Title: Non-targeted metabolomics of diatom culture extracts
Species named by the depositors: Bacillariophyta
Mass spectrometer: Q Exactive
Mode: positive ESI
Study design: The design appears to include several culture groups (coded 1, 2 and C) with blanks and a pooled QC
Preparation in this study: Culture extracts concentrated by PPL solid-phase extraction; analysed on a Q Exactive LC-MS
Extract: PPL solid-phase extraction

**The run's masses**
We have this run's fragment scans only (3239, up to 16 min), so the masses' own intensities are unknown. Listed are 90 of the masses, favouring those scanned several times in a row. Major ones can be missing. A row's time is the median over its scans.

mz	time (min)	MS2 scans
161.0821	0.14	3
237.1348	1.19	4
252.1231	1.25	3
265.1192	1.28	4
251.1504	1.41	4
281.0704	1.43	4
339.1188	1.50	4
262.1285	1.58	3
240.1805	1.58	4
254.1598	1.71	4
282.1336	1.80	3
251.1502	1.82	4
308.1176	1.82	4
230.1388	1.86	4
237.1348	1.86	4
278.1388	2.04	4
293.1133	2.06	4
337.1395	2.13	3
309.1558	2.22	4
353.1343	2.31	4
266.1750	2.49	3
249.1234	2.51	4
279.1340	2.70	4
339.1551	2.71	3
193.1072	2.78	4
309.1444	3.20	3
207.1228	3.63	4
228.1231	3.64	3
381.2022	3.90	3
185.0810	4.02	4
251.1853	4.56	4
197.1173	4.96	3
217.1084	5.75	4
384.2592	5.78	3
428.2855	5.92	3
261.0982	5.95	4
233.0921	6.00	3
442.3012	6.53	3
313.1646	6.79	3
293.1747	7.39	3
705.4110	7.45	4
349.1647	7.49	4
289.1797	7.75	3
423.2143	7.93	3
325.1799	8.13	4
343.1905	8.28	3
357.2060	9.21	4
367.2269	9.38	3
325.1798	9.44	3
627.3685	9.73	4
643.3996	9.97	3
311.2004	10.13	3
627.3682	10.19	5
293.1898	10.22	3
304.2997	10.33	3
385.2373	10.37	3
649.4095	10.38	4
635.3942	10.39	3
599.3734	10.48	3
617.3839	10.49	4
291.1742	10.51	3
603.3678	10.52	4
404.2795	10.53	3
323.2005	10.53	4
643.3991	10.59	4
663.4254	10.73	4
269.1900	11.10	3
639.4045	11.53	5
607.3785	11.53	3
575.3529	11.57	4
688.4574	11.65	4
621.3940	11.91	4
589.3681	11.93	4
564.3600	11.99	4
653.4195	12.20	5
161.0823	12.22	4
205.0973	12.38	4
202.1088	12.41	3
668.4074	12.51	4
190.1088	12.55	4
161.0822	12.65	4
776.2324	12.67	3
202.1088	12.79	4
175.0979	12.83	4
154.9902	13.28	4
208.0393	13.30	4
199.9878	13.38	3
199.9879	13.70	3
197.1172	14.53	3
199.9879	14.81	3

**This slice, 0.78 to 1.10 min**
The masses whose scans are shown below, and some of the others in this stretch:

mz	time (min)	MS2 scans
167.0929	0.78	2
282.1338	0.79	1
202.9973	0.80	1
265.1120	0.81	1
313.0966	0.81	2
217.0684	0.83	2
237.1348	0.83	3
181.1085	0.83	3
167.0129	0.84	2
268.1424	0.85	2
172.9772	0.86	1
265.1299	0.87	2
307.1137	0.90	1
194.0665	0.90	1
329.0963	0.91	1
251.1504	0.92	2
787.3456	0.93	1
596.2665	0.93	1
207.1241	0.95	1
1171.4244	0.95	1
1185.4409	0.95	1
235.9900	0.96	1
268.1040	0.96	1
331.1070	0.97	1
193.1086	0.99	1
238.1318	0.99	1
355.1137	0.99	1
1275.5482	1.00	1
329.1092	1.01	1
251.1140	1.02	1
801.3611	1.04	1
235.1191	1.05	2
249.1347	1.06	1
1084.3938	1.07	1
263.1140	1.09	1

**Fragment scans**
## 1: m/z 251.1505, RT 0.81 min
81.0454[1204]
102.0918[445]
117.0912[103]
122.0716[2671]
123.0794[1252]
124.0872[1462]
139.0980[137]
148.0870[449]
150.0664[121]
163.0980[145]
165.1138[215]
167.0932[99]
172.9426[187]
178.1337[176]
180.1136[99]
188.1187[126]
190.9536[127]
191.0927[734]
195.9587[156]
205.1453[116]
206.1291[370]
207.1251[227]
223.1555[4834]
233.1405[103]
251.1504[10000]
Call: Neutral losses: CO to 223.1555. Assigned product ions: 223.1555 C11H19N4O+, 122.0716 C6H8N3+. Ion C12H19N4O2+, likely [M+H]+ of C12H18N4O2; structure open.
Structure candidates for C12H18N4O2 [M+H]+, most likely first: CC(=CCCO)N(C=O)Cc1cnc(C)nc1N (19%); CCC(=O)C(C)N(C=O)Cc1cnc(C)nc1N (in silico) (9%); something else (72%)

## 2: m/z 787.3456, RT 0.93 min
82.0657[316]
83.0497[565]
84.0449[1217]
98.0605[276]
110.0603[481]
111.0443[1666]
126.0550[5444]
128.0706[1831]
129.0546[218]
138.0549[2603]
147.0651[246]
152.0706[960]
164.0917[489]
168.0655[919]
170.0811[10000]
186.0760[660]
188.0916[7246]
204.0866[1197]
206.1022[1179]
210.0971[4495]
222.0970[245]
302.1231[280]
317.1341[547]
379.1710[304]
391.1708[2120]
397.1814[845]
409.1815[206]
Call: Fragments with one fitting formula: 170.0811 C8H12NO3+, 138.0549 C7H8NO2+, 128.0706 C6H10NO2+, 126.0550 C6H8NO2+, 111.0443 C6H7O2+. Formula: undetermined. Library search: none.

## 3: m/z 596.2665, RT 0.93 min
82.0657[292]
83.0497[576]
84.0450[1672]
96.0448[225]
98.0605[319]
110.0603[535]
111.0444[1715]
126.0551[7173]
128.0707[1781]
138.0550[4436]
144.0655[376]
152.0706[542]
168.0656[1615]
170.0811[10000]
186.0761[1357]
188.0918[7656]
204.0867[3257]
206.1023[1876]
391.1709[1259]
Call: Assigned ions: 188.0918 C8H14NO4+, 170.0811 C8H12NO3+, 126.0551 C6H8NO2+. Ion C24H42N3O14+, likely [M+H]+ of C24H41N3O14; structure open.

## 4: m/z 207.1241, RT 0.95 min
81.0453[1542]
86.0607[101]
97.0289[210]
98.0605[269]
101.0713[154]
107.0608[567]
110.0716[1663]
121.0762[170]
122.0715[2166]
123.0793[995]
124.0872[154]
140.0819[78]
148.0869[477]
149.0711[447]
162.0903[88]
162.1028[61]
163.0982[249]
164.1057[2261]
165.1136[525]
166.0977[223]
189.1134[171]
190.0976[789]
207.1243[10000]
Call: Assigned ions: 122.0715 C6H8N3+, 110.0716 C5H8N3+. Ion formula C10H15N4O+; adduct and structure open.

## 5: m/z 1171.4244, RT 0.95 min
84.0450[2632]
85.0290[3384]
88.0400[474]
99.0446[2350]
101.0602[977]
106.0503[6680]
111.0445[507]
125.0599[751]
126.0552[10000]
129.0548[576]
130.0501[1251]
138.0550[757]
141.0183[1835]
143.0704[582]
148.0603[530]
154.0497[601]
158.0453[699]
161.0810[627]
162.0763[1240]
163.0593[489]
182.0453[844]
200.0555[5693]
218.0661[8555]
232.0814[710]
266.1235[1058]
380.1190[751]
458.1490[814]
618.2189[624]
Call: Fragments with one fitting formula: 162.0763 C6H12NO4+, 141.0183 C6H5O4+, 130.0501 C5H8NO3+, 126.0552 C6H8NO2+, 106.0503 C3H8NO3+. Formula: undetermined. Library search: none.

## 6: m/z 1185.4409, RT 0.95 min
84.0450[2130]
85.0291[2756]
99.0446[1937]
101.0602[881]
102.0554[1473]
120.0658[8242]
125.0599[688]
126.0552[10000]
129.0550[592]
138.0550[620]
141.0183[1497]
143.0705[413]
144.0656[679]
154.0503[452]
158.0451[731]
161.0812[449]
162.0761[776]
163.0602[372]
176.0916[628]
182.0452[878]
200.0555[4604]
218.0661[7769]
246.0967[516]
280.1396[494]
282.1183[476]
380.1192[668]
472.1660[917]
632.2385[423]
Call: Fragments with one fitting formula: 162.0761 C6H12NO4+, 141.0183 C6H5O4+, 126.0552 C6H8NO2+, 120.0658 C4H10NO3+, 102.0554 C4H8NO2+. Formula: undetermined. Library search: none.

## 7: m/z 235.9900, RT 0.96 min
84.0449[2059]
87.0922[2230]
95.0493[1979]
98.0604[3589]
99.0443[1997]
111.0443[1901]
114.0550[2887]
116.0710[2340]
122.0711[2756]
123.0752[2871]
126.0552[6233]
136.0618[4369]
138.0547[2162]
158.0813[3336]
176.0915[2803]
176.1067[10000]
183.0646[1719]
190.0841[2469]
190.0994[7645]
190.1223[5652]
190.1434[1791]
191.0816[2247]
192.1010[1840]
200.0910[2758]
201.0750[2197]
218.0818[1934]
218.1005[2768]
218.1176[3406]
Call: Formula: undetermined. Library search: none.

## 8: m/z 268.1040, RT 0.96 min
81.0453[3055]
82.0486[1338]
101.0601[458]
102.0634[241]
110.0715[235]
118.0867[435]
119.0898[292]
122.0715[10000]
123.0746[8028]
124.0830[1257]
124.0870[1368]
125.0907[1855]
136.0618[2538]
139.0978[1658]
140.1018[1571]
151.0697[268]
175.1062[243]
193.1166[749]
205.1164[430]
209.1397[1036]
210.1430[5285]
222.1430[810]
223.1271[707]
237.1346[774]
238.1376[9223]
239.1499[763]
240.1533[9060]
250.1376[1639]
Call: Neutral losses: C5H8O4 to 136.0618. Peaks explained: 136.0618 C5H6N5+, 122.0715 C6H8N3+, 81.0453 C4H5N2+. Ion C10H14N5O4+, likely [M+H]+ of C10H13N5O4; structure open.

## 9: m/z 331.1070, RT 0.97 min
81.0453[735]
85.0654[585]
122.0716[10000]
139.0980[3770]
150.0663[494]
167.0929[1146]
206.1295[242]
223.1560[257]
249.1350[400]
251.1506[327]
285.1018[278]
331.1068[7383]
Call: Assigned product ions: 167.0929 C7H11N4O+, 150.0663 C7H8N3O+, 139.0980 C6H11N4+, 122.0716 C6H8N3+, 85.0654 C5H9O+, 81.0453 C4H5N2+. Ion C12H19N4O5S+, likely [M+H]+ of C12H18N4O5S; structure open.
Structure candidates for C12H18N4O5S [M+H]+, most likely first: CC(=C(CCO)S(=O)(=O)O)N(C=O)Cc1cnc(C)nc1N (34%); something else (66%)

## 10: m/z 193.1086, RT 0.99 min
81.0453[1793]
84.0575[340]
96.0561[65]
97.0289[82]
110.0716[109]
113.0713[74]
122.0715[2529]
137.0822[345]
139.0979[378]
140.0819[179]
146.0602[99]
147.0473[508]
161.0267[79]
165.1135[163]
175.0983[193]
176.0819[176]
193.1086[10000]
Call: Assigned product ions: 139.0979 C6H11N4+, 122.0715 C6H8N3+, 81.0453 C4H5N2+. Ion C9H13N4O+, likely [M+H]+ of C9H12N4O; structure open.
Structure candidates for C9H12N4O [M+H]+, most likely first: C=CC(=O)NCc1cnc(C)nc1N (in silico) (17%); something else (83%)

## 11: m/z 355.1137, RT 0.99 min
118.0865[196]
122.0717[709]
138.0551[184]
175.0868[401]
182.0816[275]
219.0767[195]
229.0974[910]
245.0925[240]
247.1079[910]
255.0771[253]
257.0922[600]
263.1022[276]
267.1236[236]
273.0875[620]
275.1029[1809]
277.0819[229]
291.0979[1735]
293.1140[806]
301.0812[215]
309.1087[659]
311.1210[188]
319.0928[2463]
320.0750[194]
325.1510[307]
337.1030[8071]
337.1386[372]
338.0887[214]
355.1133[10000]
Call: Assigned product ions: 337.1030 C15H17N2O7+, 319.0928 C15H15N2O6+. Ion C15H19N2O8+, likely [M+H]+ of C15H18N2O8; structure open.
Structure candidates for C15H18N2O8 [M+H]+, most likely first: O=C(O)CCCC(NC=CC1=CC(C(=O)O)=NC(C(=O)O)C1)C(=O)O (in silico) (8%); Nc1c(CC(=O)O)c(N)c(CC(=O)O)c(CC(=O)O)c1CCC(=O)O (4%); Nc1c(CCC(=O)O)c(CC(=O)O)c(N)c(CC(=O)O)c1CC(=O)O (3%); something else (85%)

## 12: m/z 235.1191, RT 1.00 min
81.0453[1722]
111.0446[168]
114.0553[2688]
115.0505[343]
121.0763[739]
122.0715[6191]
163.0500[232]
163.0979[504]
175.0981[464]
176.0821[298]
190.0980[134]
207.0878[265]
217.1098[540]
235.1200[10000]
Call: Fragment formulas: 122.0715 C6H8N3+, 121.0763 C7H9N2+, 114.0553 C5H8NO2+, 81.0453 C4H5N2+. Ion formula C11H15N4O2+; adduct and structure open.

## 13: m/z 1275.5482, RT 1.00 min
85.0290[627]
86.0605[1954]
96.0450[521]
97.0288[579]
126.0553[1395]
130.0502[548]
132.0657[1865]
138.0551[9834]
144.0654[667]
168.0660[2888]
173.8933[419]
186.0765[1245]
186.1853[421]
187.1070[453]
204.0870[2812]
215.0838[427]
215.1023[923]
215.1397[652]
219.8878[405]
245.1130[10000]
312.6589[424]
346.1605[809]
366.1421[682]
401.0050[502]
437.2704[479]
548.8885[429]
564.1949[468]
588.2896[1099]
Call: Fragments with one fitting formula: 168.0660 C8H10NO3+, 138.0551 C7H8NO2+, 132.0657 C5H10NO3+, 126.0553 C6H8NO2+, 86.0605 C4H8NO+. Formula: undetermined. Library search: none.

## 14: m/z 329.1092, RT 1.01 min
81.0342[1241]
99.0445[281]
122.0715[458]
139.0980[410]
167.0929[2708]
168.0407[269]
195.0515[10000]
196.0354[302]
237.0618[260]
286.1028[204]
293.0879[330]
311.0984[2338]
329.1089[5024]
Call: Assigned product ions: 311.0984 C12H15N4O6+, 195.0515 C7H7N4O3+, 167.0929 C7H11N4O+. Ion C12H17N4O7+, likely [M+H]+ of C12H16N4O7; structure open.
Structure candidates for C12H16N4O7 [M+H]+, most likely first: Cc1nc2c(=O)[nH]c(=O)[nH]c2n(CC(O)C(O)C(O)CO)c1=O (46%); something else (54%)

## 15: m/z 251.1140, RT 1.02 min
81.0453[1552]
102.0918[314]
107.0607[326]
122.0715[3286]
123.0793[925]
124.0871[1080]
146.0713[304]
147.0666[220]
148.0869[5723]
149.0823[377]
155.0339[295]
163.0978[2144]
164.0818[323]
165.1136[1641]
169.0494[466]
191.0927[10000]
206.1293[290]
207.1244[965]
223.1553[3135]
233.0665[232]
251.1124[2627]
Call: Precursor ion composition C11H15N4O3+; no structure assigned.

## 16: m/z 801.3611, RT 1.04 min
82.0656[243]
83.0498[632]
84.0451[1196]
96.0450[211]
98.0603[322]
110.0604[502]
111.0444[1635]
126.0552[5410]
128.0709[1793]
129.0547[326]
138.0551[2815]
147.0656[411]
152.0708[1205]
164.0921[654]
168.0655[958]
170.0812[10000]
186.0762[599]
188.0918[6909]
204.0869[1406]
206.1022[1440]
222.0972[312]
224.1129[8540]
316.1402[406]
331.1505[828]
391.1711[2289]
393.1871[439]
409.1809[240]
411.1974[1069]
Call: Fragments with one fitting formula: 170.0812 C8H12NO3+, 138.0551 C7H8NO2+, 128.0709 C6H10NO2+, 126.0552 C6H8NO2+, 111.0444 C6H7O2+. Formula: undetermined. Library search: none.

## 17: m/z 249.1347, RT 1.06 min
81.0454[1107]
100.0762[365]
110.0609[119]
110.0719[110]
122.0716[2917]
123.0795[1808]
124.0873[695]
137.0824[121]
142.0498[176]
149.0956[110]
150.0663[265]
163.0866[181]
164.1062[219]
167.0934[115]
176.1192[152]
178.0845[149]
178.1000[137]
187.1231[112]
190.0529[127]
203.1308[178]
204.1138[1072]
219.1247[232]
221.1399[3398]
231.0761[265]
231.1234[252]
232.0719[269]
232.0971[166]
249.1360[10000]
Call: Assigned ions: 204.1138 C11H14N3O+, 122.0716 C6H8N3+, 81.0454 C4H5N2+. Ion C12H17N4O2+, likely [M+H]+ of C12H16N4O2; structure open.
Structure candidates for C12H16N4O2 [M+H]+, most likely first: CC(=CC=CO)N(C=O)Cc1cnc(C)nc1N (in silico) (13%); something else (87%)

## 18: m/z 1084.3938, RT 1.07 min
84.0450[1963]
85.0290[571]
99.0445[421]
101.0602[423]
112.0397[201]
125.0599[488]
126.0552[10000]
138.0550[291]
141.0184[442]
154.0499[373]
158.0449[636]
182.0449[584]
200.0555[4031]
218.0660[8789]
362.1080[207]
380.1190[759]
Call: Fragments with one fitting formula: 158.0449 C6H8NO4+, 126.0552 C6H8NO2+. Formula: undetermined. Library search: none.

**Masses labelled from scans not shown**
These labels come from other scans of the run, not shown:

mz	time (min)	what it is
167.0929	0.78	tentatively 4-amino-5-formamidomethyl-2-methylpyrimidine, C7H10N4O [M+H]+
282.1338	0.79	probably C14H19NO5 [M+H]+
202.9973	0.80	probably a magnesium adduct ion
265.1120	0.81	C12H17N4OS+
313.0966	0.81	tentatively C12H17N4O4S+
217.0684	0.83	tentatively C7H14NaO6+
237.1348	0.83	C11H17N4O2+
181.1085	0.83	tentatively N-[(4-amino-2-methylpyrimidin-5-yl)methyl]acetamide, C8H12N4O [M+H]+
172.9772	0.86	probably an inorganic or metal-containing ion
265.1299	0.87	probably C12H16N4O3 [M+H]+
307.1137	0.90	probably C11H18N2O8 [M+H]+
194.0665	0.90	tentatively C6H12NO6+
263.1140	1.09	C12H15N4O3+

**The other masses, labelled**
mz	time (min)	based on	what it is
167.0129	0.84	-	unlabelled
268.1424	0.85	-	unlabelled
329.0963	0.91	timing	probably [M+Na]+ of the molecule that gives 307.1137 (C11H18N2O8)
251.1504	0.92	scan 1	probably C12H18N4O2 [M+H]+
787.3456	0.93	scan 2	unlabelled
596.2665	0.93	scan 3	probably C24H41N3O14 [M+H]+
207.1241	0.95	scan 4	C10H15N4O+
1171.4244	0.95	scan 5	unlabelled
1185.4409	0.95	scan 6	unlabelled
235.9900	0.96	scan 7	unlabelled
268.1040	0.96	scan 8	probably C10H13N5O4 [M+H]+
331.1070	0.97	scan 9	probably C12H18N4O5S [M+H]+
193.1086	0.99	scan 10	probably C9H12N4O [M+H]+
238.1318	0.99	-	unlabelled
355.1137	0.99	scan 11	probably C15H18N2O8 [M+H]+
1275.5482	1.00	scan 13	unlabelled
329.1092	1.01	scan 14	probably C12H16N4O7 [M+H]+
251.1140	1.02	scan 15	C11H15N4O3+
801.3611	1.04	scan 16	unlabelled
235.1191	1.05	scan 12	C11H15N4O2+
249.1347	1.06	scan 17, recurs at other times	probably C12H16N4O2 [M+H]+ (perhaps background, or a peak's tail)
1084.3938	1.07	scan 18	unlabelled

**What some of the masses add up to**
- At 0.90 min, 2 masses probably come from one molecule, C11H18N2O8: 307.1137 [M+H]+ and 329.0963 [M+Na]+.